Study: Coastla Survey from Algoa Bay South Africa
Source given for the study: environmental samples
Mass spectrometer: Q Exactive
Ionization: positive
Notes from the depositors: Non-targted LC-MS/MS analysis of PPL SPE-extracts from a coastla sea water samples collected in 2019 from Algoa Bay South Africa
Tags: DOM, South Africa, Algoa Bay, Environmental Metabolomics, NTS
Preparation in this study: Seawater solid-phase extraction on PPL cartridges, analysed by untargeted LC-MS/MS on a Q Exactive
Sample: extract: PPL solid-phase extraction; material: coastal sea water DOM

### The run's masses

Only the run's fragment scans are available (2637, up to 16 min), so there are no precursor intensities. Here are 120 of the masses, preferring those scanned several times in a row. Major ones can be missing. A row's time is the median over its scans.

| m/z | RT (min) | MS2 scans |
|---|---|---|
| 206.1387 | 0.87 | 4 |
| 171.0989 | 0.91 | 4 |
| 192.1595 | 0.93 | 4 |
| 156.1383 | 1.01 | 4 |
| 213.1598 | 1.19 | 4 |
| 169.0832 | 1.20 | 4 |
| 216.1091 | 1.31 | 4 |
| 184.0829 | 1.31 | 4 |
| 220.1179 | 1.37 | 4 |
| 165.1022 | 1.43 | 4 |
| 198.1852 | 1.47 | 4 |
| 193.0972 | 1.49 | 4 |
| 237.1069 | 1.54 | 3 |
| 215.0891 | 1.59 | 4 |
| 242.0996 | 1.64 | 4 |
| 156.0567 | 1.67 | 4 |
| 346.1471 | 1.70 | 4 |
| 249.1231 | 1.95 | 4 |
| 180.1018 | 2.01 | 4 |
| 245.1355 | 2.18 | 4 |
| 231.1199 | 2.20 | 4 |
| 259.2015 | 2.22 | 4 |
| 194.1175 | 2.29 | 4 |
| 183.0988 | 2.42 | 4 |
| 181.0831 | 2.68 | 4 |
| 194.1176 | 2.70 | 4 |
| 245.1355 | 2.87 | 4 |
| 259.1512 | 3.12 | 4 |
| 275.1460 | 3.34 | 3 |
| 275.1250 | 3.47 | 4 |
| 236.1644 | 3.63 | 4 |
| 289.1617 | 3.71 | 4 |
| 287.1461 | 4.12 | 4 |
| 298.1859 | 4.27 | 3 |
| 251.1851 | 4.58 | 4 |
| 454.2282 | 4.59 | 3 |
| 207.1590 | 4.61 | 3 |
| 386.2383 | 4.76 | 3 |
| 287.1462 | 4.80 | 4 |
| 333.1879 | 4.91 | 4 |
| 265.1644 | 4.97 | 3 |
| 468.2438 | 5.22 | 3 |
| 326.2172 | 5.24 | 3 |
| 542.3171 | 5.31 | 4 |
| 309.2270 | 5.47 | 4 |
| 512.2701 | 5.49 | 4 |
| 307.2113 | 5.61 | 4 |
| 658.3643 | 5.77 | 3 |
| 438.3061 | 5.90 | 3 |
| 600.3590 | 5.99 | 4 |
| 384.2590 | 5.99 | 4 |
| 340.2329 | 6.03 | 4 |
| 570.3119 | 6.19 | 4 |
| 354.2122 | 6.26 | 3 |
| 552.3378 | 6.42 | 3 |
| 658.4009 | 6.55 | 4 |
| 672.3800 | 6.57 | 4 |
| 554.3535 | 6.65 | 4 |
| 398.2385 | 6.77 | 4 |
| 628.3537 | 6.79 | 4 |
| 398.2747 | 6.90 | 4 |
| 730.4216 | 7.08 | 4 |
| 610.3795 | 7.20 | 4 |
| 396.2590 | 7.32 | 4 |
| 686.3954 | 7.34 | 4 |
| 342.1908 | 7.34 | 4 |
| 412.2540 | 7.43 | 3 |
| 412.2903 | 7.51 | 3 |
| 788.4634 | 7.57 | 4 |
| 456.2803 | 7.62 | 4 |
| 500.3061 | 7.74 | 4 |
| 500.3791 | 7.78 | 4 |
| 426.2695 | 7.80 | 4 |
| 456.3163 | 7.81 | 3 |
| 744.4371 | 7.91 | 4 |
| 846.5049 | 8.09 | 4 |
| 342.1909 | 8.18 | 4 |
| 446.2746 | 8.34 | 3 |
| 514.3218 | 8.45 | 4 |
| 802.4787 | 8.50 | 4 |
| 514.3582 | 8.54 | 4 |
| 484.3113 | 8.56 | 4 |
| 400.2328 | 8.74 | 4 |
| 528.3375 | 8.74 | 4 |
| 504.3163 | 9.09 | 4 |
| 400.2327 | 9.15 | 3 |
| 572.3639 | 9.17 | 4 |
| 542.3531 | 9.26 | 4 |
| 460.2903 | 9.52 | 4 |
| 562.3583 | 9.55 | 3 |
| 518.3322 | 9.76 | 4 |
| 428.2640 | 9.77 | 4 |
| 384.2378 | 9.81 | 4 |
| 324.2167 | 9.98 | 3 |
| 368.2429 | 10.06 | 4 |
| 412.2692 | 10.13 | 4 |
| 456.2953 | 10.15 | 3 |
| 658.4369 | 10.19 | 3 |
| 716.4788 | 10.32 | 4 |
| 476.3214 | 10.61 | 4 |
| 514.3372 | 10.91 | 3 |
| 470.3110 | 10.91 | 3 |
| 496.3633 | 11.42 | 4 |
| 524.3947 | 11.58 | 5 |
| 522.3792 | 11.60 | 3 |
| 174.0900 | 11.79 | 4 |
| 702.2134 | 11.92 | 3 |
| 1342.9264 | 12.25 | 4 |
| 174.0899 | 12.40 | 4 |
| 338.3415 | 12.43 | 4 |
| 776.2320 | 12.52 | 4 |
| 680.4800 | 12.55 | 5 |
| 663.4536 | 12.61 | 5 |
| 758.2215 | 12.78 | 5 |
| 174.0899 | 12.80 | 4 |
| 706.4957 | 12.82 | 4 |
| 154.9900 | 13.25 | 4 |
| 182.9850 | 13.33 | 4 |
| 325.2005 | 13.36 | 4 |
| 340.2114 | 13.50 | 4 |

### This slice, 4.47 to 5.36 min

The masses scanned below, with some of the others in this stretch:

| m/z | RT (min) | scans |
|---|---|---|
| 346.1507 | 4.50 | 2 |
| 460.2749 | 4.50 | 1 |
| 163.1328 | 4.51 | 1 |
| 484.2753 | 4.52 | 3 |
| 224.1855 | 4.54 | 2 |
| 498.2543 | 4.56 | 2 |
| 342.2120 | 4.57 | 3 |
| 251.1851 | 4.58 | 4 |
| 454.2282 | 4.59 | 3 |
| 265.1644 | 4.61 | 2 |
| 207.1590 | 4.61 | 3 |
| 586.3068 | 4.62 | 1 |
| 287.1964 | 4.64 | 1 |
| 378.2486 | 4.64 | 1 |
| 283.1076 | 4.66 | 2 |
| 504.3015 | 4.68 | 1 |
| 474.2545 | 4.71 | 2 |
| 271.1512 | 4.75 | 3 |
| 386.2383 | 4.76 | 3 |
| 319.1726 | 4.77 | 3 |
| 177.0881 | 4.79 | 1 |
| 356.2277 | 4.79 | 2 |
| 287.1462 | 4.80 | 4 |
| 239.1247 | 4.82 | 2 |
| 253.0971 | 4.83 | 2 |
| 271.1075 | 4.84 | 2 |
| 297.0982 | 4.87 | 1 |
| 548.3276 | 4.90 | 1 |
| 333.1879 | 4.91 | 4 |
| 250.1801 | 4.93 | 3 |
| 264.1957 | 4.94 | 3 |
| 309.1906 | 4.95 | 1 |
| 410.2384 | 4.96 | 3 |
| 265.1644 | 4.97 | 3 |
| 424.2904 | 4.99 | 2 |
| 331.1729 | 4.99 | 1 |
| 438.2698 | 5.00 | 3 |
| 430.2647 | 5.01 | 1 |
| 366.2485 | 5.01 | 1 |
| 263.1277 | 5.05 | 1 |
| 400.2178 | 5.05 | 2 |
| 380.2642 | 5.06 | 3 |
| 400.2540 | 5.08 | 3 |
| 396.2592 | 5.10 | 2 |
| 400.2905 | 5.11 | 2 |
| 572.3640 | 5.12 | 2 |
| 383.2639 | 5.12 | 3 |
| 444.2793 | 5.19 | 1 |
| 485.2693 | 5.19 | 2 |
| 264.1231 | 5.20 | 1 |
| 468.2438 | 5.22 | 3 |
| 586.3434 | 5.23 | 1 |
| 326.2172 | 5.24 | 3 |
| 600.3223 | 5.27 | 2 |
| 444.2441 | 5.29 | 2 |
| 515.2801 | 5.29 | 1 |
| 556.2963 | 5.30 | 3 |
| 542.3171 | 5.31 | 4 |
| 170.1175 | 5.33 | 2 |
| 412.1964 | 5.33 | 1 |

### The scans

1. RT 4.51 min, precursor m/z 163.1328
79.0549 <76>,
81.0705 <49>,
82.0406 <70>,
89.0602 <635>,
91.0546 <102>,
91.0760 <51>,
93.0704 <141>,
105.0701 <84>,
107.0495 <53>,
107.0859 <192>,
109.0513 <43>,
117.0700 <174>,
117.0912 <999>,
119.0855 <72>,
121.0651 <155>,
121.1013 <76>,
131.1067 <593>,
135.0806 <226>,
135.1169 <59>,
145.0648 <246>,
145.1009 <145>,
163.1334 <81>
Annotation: Ion C8H19O3+, likely [M+H]+ of C8H18O3; structure open. (p = 0.97).
Chance of each structure for C8H18O3 [M+H]+: Diethylene glycol diethyl ether, CCOCCOCCOCC, p=31%; 2,2-diethoxy-1-methoxypropane, CCOC(C)(COC)OCC, p=12%; 1,1,2-triethoxyethane, CCOCC(OCC)OCC, p=5%; 1,1-diethoxy-3-methoxypropane, CCOC(CCOC)OCC, p=3%; 1,1-diethoxy-2-methoxypropane, CCOC(OCC)C(C)OC, p=3%; other, p=46%
Annotated peaks: 163.1334 C8H19O3+ precursor; 131.1067 C7H15O2+; 117.0912 C6H13O2+; 93.0704 C7H9+; 91.0760 C4H11O2+; 89.0602 C4H9O2+; 81.0705 C6H9+; 79.0549 C6H7+

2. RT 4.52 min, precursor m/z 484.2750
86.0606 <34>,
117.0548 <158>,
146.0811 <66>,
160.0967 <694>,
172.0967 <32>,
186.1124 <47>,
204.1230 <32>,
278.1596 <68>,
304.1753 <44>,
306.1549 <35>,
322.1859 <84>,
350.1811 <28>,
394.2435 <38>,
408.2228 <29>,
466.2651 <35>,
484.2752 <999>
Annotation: Ion formula C21H42NO11+; adduct and structure open. (p = 0.99).
Annotated peaks: 484.2752 C21H42NO11+ precursor; 466.2651 C21H40NO10+; 408.2228 C18H34NO9+; 394.2435 C18H36NO8+; 350.1811 C15H28NO8+; 322.1859 C14H28NO7+; 306.1549 C13H24NO7+; 304.1753 C14H26NO6+; 278.1596 C12H24NO6+; 204.1230 C9H18NO4+; 186.1124 C9H16NO3+; 172.0967 C8H14NO3+; 160.0967 C7H14NO3+; 146.0811 C6H12NO3+; 117.0548 C5H9O3+; 86.0606 C4H8NO+

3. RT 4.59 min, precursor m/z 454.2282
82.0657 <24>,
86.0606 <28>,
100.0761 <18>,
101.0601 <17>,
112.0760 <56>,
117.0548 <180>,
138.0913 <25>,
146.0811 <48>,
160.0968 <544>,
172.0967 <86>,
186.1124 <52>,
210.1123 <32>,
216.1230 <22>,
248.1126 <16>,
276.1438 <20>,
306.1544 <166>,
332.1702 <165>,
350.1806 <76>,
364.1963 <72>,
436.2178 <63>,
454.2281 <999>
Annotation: Ion formula C19H36NO11+; adduct and structure open. (p = 0.91). Likely class: Carboxylic acids and derivatives.
Annotated peaks: 454.2281 C19H36NO11+ precursor; 436.2178 C19H34NO10+; 364.1963 C16H30NO8+; 350.1806 C15H28NO8+; 332.1702 C15H26NO7+; 306.1544 C13H24NO7+; 216.1230 C10H18NO4+; 210.1123 C11H16NO3+; 186.1124 C9H16NO3+; 172.0967 C8H14NO3+; 160.0968 C7H14NO3+; 146.0811 C6H12NO3+; 138.0913 C8H12NO+; 117.0548 C5H9O3+; 112.0760 C6H10NO+; 86.0606 C4H8NO+; 82.0657 C5H8N+

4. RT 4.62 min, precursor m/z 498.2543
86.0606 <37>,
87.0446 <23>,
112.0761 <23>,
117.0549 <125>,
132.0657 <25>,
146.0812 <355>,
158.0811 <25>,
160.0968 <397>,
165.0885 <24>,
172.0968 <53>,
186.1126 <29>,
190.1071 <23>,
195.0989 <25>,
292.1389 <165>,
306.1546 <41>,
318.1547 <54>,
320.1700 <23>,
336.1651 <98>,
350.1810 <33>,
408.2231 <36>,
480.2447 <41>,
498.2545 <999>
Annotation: Tentative composition C21H40NO12+. (p = 0.75).
Annotated peaks: 498.2545 C21H40NO12+ precursor; 480.2447 C21H38NO11+; 408.2231 C18H34NO9+; 350.1810 C15H28NO8+; 336.1651 C14H26NO8+; 320.1700 C14H26NO7+; 318.1547 C14H24NO7+; 306.1546 C13H24NO7+; 292.1389 C12H22NO7+; 190.1071 C8H16NO4+; 186.1126 C9H16NO3+; 172.0968 C8H14NO3+; 160.0968 C7H14NO3+; 158.0811 C7H12NO3+; 146.0812 C6H12NO3+; 132.0657 C5H10NO3+; 117.0549 C5H9O3+; 112.0761 C6H10NO+; 87.0446 C4H7O2+; 86.0606 C4H8NO+

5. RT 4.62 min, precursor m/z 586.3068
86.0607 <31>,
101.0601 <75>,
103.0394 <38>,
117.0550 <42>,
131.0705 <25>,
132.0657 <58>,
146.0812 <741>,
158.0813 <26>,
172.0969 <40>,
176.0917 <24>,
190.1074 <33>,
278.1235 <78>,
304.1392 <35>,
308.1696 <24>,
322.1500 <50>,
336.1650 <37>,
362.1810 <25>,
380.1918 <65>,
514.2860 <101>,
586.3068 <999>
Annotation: Candidate ion formulas, none certain: C25H48NO14+, score 0.88. If C25H48NO14+: assigned product ions: 514.2860 C22H44NO12+, 380.1918 C16H30NO9+, 336.1650 C14H26NO8+, 322.1500 C13H24NO8+, 304.1392 C13H22NO7+, 278.1235 C11H20NO7+, 190.1074 C8H16NO4+, 172.0969 C8H14NO3+, 117.0550 C5H9O3+, 103.0394 C4H7O3+, 101.0601 C5H9O2+.

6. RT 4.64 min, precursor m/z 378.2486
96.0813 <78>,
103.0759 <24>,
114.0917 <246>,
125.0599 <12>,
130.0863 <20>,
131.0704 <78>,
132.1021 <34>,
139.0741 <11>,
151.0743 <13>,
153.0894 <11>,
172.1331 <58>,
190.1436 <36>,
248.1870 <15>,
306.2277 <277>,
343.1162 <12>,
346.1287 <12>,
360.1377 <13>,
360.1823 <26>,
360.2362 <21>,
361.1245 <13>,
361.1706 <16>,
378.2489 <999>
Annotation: Level 4: C18H35NO7 | [M+H]+.
Annotated peaks: 378.2489 C18H36NO7+ precursor; 306.2277 C15H32NO5+; 190.1436 C9H20NO3+; 172.1331 C9H18NO2+; 132.1021 C6H14NO2+; 131.0704 C6H11O3+; 130.0863 C6H12NO2+; 125.0599 C7H9O2+; 114.0917 C6H12NO+; 103.0759 C5H11O2+; 96.0813 C6H10N+

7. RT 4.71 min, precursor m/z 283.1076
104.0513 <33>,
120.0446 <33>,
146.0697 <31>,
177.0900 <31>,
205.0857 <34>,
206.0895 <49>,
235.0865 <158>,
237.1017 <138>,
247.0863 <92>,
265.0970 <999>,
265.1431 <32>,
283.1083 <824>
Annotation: Ion C16H15N2O3+, likely [M+H]+ of C16H14N2O3; structure open. (p = 0.90).
Annotated peaks: 283.1083 C16H15N2O3+ precursor; 265.0970 C16H13N2O2+; 247.0863 C16H11N2O+; 237.1017 C15H13N2O+; 235.0865 C15H11N2O+

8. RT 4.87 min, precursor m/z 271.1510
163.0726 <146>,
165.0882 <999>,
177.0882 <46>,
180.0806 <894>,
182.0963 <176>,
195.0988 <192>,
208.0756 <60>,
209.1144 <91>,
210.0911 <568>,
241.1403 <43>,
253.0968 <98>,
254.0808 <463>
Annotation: Tentative composition C10H19N6O3+. Another ion of the same compound would help confirm this. Some main peaks are unassigned, so the spectrum may be mixed.

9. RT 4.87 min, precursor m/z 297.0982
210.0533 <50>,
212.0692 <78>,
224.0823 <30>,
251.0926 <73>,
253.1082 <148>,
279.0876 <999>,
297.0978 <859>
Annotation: [M+H]+ of C15H12N4O3; best candidate, uncertain: 4-Carboxynevirapine, O=C1Nc2c(C(=O)O)ccnc2N(C2CC2)c2ncccc21. (p = 0.56).
Chance of each structure for C15H12N4O3 [M+H]+: 4-Carboxynevirapine, O=C1Nc2c(C(=O)O)ccnc2N(C2CC2)c2ncccc21, p=56%; other, p=44%
Annotated peaks: 297.0978 C15H13N4O3+ precursor; 279.0876 C15H11N4O2+; 253.1082 C14H13N4O+; 251.0926 C14H11N4O+

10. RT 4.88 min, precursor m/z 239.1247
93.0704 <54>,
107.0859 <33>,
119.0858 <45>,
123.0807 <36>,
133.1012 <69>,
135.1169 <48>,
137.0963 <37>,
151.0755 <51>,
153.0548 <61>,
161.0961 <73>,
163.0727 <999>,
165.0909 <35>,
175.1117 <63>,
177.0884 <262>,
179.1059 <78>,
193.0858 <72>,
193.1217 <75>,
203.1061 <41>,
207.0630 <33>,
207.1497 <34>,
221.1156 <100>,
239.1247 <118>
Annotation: Tentative composition C11H20NaO4+. The call may need more than this one scan. (p = 0.50).
Annotated peaks: 239.1247 C11H20NaO4+ precursor; 221.1156 C11H18NaO3+; 179.1059 C11H15O2+; 177.0884 C9H14NaO2+; 163.0727 C8H12NaO2+; 161.0961 C11H13O+; 151.0755 C9H11O2+; 135.1169 C10H15+; 133.1012 C10H13+; 119.0858 C9H11+; 93.0704 C7H9+

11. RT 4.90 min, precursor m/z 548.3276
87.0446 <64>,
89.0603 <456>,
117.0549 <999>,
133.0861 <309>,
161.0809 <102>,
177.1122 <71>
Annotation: Likely COC(=O)COCCOCCOCCOCCOCCOCCOCCOCCOCCOCCO (C23H46O13, [M+NH4]+). (p = 0.73).
Chance of each structure for C23H46O13 [M+NH4]+: COC(=O)COCCOCCOCCOCCOCCOCCOCCOCCOCCOCCO, p=73%; O=C(O)CCOCCOCCOCCOCCOCCOCCOCCOCCOCCOCCO, p=4%; other, p=23%
Annotated peaks: 177.1122 C8H17O4+ from *CCOCCOCCOCCO; 161.0809 C7H13O4+; 133.0861 C6H13O3+ from *CCOCCOCCO; 117.0549 C5H9O3+; 89.0603 C4H9O2+ from *CCOCCO; 87.0446 C4H7O2+

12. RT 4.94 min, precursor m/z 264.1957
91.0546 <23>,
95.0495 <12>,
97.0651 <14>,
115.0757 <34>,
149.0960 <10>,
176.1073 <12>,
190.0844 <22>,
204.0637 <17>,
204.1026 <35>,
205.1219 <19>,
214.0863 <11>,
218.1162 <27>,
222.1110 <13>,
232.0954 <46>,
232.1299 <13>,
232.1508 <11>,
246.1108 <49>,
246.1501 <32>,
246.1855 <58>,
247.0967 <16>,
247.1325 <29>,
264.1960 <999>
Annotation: Ion formula C16H26NO2+; adduct and structure open.

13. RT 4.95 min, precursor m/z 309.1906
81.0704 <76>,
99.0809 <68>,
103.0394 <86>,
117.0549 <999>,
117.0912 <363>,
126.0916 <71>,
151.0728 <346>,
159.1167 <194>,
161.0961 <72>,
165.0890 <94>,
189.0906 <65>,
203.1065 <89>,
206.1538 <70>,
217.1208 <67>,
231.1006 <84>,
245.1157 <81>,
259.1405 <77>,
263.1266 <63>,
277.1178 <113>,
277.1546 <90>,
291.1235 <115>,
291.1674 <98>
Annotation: Tentative composition C14H29O7+. (p = 0.56).
Annotated peaks: 161.0961 C11H13O+; 159.1167 C12H15+; 117.0912 C6H13O2+; 117.0549 C5H9O3+; 103.0394 C4H7O3+; 99.0809 C6H11O+; 81.0704 C6H9+

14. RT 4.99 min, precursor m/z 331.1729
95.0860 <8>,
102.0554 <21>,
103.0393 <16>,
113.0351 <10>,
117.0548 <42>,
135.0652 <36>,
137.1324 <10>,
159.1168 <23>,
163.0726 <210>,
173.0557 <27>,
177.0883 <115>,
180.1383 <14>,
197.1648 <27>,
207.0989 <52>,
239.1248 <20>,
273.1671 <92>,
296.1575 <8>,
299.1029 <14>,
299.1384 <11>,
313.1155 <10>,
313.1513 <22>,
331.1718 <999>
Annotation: Tentative composition C12H23N6O5+. This scan alone may not settle the call. (p = 0.56).
Annotated peaks: 331.1718 C12H23N6O5+ precursor; 273.1671 C10H21N6O3+; 239.1248 C9H15N6O2+; 177.0883 C7H9N6+; 173.0557 C6H9N2O4+; 163.0726 C6H7N6+; 135.0652 C5H11O4+; 117.0548 C5H9O3+; 113.0351 C4H5N2O2+; 103.0393 C4H7O3+; 102.0554 C4H8NO2+

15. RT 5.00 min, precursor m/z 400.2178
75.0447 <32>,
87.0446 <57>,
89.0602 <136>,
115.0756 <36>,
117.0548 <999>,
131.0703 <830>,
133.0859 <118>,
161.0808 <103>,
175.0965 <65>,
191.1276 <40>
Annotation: Ion C16H34NO10+, likely [M+NH4]+ of C16H30O10; structure open. (p = 0.71).
Annotated peaks: 175.0965 C8H15O4+; 161.0808 C7H13O4+; 133.0859 C6H13O3+; 131.0703 C6H11O3+; 117.0548 C5H9O3+; 89.0602 C4H9O2+; 87.0446 C4H7O2+

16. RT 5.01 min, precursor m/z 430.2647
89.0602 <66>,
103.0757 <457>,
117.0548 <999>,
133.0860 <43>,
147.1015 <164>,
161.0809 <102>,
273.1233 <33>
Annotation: [M+NH4]+ of C18H36O10; best candidate, uncertain: COCCOCCOCCOCCOCCOCCOCCOCC(=O)OC. (p = 0.68).
Chance of each structure for C18H36O10 [M+NH4]+: COCCOCCOCCOCCOCCOCCOCCOCC(=O)OC, p=68%; COCCOCCOCCOCCOCCOCCOCCOCCC(=O)O, p=5%; other, p=27%
Annotated peaks: 161.0809 C7H13O4+; 147.1015 C7H15O3+; 133.0860 C6H13O3+; 117.0548 C5H9O3+; 103.0757 C5H11O2+; 89.0602 C4H9O2+

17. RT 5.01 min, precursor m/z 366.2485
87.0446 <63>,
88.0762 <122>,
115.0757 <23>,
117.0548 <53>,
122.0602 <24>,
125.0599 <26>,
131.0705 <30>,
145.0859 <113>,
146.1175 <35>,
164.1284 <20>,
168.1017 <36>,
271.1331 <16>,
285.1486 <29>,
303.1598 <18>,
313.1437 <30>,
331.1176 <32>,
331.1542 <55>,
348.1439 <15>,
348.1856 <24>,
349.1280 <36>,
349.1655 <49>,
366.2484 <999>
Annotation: Tentative composition C17H36NO7+. The call may need more than this one scan. (p = 0.59).
Annotated peaks: 366.2484 C17H36NO7+ precursor; 168.1017 C9H14NO2+; 164.1284 C7H18NO3+; 145.0859 C7H13O3+; 131.0705 C6H11O3+; 125.0599 C7H9O2+; 117.0548 C5H9O3+; 115.0757 C6H11O2+; 87.0446 C4H7O2+

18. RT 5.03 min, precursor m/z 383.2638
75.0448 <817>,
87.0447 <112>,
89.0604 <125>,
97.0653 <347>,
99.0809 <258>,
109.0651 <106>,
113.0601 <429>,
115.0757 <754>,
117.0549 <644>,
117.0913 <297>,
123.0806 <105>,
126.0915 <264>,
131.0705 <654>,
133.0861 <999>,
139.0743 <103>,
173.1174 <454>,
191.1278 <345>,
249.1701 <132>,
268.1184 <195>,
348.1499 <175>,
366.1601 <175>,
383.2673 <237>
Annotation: Ion C18H39O8+, likely [M+H]+ of C18H38O8; structure open. (p = 0.89).
Annotated peaks: 383.2673 C18H39O8+ precursor; 249.1701 C12H25O5+; 191.1278 C9H19O4+; 173.1174 C9H17O3+; 133.0861 C6H13O3+; 131.0705 C6H11O3+; 123.0806 C8H11O+; 117.0913 C6H13O2+; 117.0549 C5H9O3+; 115.0757 C6H11O2+; 113.0601 C6H9O2+; 109.0651 C7H9O+; 99.0809 C6H11O+; 97.0653 C6H9O+; 89.0604 C4H9O2+; 87.0447 C4H7O2+; 75.0448 C3H7O2+

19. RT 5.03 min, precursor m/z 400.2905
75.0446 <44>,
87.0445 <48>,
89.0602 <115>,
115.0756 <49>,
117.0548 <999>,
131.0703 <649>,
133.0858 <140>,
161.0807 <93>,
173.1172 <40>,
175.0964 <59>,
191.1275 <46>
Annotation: Comes out with scan 18, and the two masses fit one molecule, C18H38O8, as [M+H]+ there and [M+NH4]+ here. So this ion is probably C18H42NO8+.
Annotated peaks: 191.1275 C9H19O4+; 175.0964 C8H15O4+; 161.0807 C7H13O4+; 133.0858 C6H13O3+; 131.0703 C6H11O3+; 117.0548 C5H9O3+; 115.0756 C6H11O2+; 89.0602 C4H9O2+; 87.0445 C4H7O2+; 75.0446 C3H7O2+

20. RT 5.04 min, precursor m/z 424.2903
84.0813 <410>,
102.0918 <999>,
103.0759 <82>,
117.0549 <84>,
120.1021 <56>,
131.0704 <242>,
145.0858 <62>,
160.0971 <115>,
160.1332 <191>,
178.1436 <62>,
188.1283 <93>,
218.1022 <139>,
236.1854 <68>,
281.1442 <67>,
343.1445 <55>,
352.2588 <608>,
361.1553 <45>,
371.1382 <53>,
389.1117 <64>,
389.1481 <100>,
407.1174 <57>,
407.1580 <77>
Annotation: Tentative composition C20H42NO8+. Another ion of the same compound would help confirm this. (p = 0.89).
Annotated peaks: 236.1854 C11H26NO4+; 218.1022 C9H16NO5+; 188.1283 C9H18NO3+; 178.1436 C8H20NO3+; 160.1332 C8H18NO2+; 160.0971 C7H14NO3+; 145.0858 C7H13O3+; 131.0704 C6H11O3+; 120.1021 C5H14NO2+; 117.0549 C5H9O3+; 103.0759 C5H11O2+; 102.0918 C5H12NO+; 84.0813 C5H10N+

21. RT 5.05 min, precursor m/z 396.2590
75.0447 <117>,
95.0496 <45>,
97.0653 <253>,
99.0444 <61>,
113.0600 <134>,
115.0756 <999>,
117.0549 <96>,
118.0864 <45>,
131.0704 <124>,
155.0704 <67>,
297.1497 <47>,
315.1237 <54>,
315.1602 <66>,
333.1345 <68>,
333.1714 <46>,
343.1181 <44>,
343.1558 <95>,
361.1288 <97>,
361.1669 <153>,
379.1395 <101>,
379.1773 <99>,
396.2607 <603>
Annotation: Ion C18H38NO8+, likely [M+NH4]+ of C18H34O8; structure open. (p = 0.82).
Annotated peaks: 396.2607 C18H38NO8+ precursor; 155.0704 C8H11O3+; 131.0704 C6H11O3+; 117.0549 C5H9O3+; 115.0756 C6H11O2+; 113.0600 C6H9O2+; 99.0444 C5H7O2+; 97.0653 C6H9O+; 95.0496 C6H7O+; 75.0447 C3H7O2+

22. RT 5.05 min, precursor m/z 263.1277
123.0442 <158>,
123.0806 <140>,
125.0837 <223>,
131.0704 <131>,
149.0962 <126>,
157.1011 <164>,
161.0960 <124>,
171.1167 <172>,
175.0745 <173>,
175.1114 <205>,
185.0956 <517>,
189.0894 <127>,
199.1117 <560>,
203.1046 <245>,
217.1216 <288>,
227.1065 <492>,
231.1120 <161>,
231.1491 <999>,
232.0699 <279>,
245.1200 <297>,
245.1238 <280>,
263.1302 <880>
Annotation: Neutral losses: 2 H2O to 227.1065, CH2O2 to 217.1216, CH2O2 + H2O to 199.1117. By mass alone: 171.1167 C13H15+, 157.1011 C12H13+, 149.0962 C10H13O+, 131.0704 C6H11O3+, 123.0806 C8H11O+, 123.0442 C7H7O2+.

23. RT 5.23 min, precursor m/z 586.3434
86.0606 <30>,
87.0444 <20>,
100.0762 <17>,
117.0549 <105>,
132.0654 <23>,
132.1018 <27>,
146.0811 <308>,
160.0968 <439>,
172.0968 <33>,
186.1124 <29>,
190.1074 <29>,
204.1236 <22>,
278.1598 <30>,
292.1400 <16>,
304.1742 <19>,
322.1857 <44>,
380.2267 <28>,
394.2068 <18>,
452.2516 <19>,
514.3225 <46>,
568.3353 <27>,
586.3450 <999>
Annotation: By mass alone: 172.0968 C8H14NO3+, 160.0968 C7H14NO3+, 146.0811 C6H12NO3+, 132.1018 C6H14NO2+, 132.0654 C5H10NO3+, 117.0549 C5H9O3+, 86.0606 C4H8NO+.

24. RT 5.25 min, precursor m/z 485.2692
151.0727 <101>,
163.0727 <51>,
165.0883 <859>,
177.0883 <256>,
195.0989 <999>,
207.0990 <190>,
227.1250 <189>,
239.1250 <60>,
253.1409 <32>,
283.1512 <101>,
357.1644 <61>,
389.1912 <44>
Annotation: Tentative composition C20H41N2O11+. Another ion of the same compound would help confirm this.

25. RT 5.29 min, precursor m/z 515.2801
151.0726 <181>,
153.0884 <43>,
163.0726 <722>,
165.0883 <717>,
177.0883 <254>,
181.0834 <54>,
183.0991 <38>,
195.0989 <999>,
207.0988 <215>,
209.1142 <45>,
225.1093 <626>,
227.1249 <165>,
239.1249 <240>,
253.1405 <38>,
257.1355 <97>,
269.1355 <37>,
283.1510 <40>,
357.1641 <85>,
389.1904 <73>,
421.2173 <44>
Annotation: No annotation.

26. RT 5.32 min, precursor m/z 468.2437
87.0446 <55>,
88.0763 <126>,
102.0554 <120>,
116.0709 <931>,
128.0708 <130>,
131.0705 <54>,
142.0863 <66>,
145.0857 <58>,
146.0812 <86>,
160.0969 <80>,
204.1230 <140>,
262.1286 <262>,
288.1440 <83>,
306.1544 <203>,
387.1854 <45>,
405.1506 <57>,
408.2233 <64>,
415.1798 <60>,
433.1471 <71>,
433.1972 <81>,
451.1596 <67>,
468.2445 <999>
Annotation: Tentative composition C20H38NO11+. (p = 0.75).
Annotated peaks: 468.2445 C20H38NO11+ precursor; 408.2233 C18H34NO9+; 387.1854 C15H31O11+; 306.1544 C13H24NO7+; 288.1440 C13H22NO6+; 262.1286 C11H20NO6+; 204.1230 C9H18NO4+; 160.0969 C7H14NO3+; 146.0812 C6H12NO3+; 145.0857 C7H13O3+; 142.0863 C7H12NO2+; 131.0705 C6H11O3+; 128.0708 C6H10NO2+; 116.0709 C5H10NO2+; 102.0554 C4H8NO2+; 88.0763 C4H10NO+; 87.0446 C4H7O2+

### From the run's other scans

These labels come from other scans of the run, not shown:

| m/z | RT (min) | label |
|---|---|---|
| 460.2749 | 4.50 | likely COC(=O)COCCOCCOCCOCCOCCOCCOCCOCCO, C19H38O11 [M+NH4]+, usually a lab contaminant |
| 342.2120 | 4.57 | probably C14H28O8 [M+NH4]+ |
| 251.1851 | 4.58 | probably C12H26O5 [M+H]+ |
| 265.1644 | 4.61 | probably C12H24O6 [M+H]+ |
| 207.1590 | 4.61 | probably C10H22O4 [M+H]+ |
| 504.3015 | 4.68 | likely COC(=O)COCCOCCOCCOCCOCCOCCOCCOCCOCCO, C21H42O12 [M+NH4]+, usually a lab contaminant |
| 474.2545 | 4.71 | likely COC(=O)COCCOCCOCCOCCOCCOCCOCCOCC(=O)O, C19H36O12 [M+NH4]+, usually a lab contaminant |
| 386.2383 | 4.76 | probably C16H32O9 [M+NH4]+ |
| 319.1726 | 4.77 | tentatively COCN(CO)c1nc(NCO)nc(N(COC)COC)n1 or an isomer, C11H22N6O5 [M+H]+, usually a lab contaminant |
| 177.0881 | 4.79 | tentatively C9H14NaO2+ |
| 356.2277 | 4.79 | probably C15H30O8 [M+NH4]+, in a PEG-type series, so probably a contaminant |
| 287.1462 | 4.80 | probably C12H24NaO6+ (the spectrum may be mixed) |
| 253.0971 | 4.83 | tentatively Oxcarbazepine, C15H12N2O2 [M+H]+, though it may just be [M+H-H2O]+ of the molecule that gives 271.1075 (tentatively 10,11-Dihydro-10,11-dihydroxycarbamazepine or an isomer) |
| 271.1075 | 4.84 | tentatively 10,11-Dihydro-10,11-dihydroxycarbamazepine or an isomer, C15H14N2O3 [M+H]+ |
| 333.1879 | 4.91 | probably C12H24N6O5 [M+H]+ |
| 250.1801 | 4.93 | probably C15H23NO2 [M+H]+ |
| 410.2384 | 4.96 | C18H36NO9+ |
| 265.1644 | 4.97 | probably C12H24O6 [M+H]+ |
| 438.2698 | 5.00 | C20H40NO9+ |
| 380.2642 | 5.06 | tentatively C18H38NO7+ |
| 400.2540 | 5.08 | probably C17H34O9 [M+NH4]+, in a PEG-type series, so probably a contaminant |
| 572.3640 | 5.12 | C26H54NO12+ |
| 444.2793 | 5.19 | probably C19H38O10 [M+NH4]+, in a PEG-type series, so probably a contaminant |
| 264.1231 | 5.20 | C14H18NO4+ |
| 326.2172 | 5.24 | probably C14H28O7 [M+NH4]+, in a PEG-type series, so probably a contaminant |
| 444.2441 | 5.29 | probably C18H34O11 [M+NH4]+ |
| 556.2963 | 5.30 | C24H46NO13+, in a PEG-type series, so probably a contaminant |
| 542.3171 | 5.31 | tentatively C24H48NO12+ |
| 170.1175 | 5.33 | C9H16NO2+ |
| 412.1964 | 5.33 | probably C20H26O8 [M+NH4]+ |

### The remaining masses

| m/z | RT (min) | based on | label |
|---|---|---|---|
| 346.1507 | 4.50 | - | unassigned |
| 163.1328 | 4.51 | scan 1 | probably C8H18O3 [M+H]+ |
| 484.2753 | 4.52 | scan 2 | C21H42NO11+ |
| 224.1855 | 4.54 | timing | probably [M+NH4]+ of the molecule that gives 207.1590 (C10H22O4) |
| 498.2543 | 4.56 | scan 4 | tentatively C21H40NO12+ |
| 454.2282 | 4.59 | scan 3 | C19H36NO11+ |
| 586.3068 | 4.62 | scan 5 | unassigned |
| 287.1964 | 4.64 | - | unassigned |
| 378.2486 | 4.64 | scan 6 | probably C18H35NO7 [M+H]+ |
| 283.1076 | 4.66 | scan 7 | probably C16H14N2O3 [M+H]+ |
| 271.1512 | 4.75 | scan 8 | tentatively C10H19N6O3+ (the spectrum may be mixed) |
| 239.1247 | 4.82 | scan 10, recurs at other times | tentatively C11H20NaO4+ (perhaps background, or a peak's tail) |
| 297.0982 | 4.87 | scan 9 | tentatively 4-Carboxynevirapine, C15H12N4O3 [M+H]+ |
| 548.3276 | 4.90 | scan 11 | likely COC(=O)COCCOCCOCCOCCOCCOCCOCCOCCOCCOCCO, C23H46O13 [M+NH4]+, usually a lab contaminant |
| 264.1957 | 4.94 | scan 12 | probably C16H26NO2+ |
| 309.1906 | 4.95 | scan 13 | tentatively C14H29O7+ |
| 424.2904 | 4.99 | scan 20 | tentatively C20H42NO8+ |
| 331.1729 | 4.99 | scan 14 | tentatively C12H23N6O5+ |
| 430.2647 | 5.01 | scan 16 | tentatively COCCOCCOCCOCCOCCOCCOCCOCC(=O)OC, C18H36O10 [M+NH4]+, usually a lab contaminant |
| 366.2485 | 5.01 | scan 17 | tentatively C17H36NO7+ |
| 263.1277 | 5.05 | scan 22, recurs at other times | unassigned (perhaps background, or a peak's tail) |
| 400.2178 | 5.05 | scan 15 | probably C16H30O10 [M+NH4]+ |
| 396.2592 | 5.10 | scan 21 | probably C18H34O8 [M+NH4]+ |
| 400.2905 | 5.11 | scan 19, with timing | probably [M+NH4]+ of the molecule that gives 383.2639 (C18H38O8) |
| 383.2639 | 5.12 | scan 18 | probably C18H38O8 [M+H]+ |
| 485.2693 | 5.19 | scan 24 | tentatively C20H41N2O11+ |
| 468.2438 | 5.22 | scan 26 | tentatively C20H38NO11+, in a PEG-type series, so probably a contaminant |
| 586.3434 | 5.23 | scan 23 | unassigned |
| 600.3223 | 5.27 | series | probably a PEG-type polymer or detergent, in a series 44.026 Da apart in neutral mass |
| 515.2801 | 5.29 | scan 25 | unassigned |

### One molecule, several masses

- At 4.61 min, 2 masses probably come from one molecule, C10H22O4: 207.1590 [M+H]+ and 224.1855 [M+NH4]+.
- At 5.12 min, 2 masses probably come from one molecule, C18H38O8: 383.2639 [M+H]+ and 400.2905 [M+NH4]+.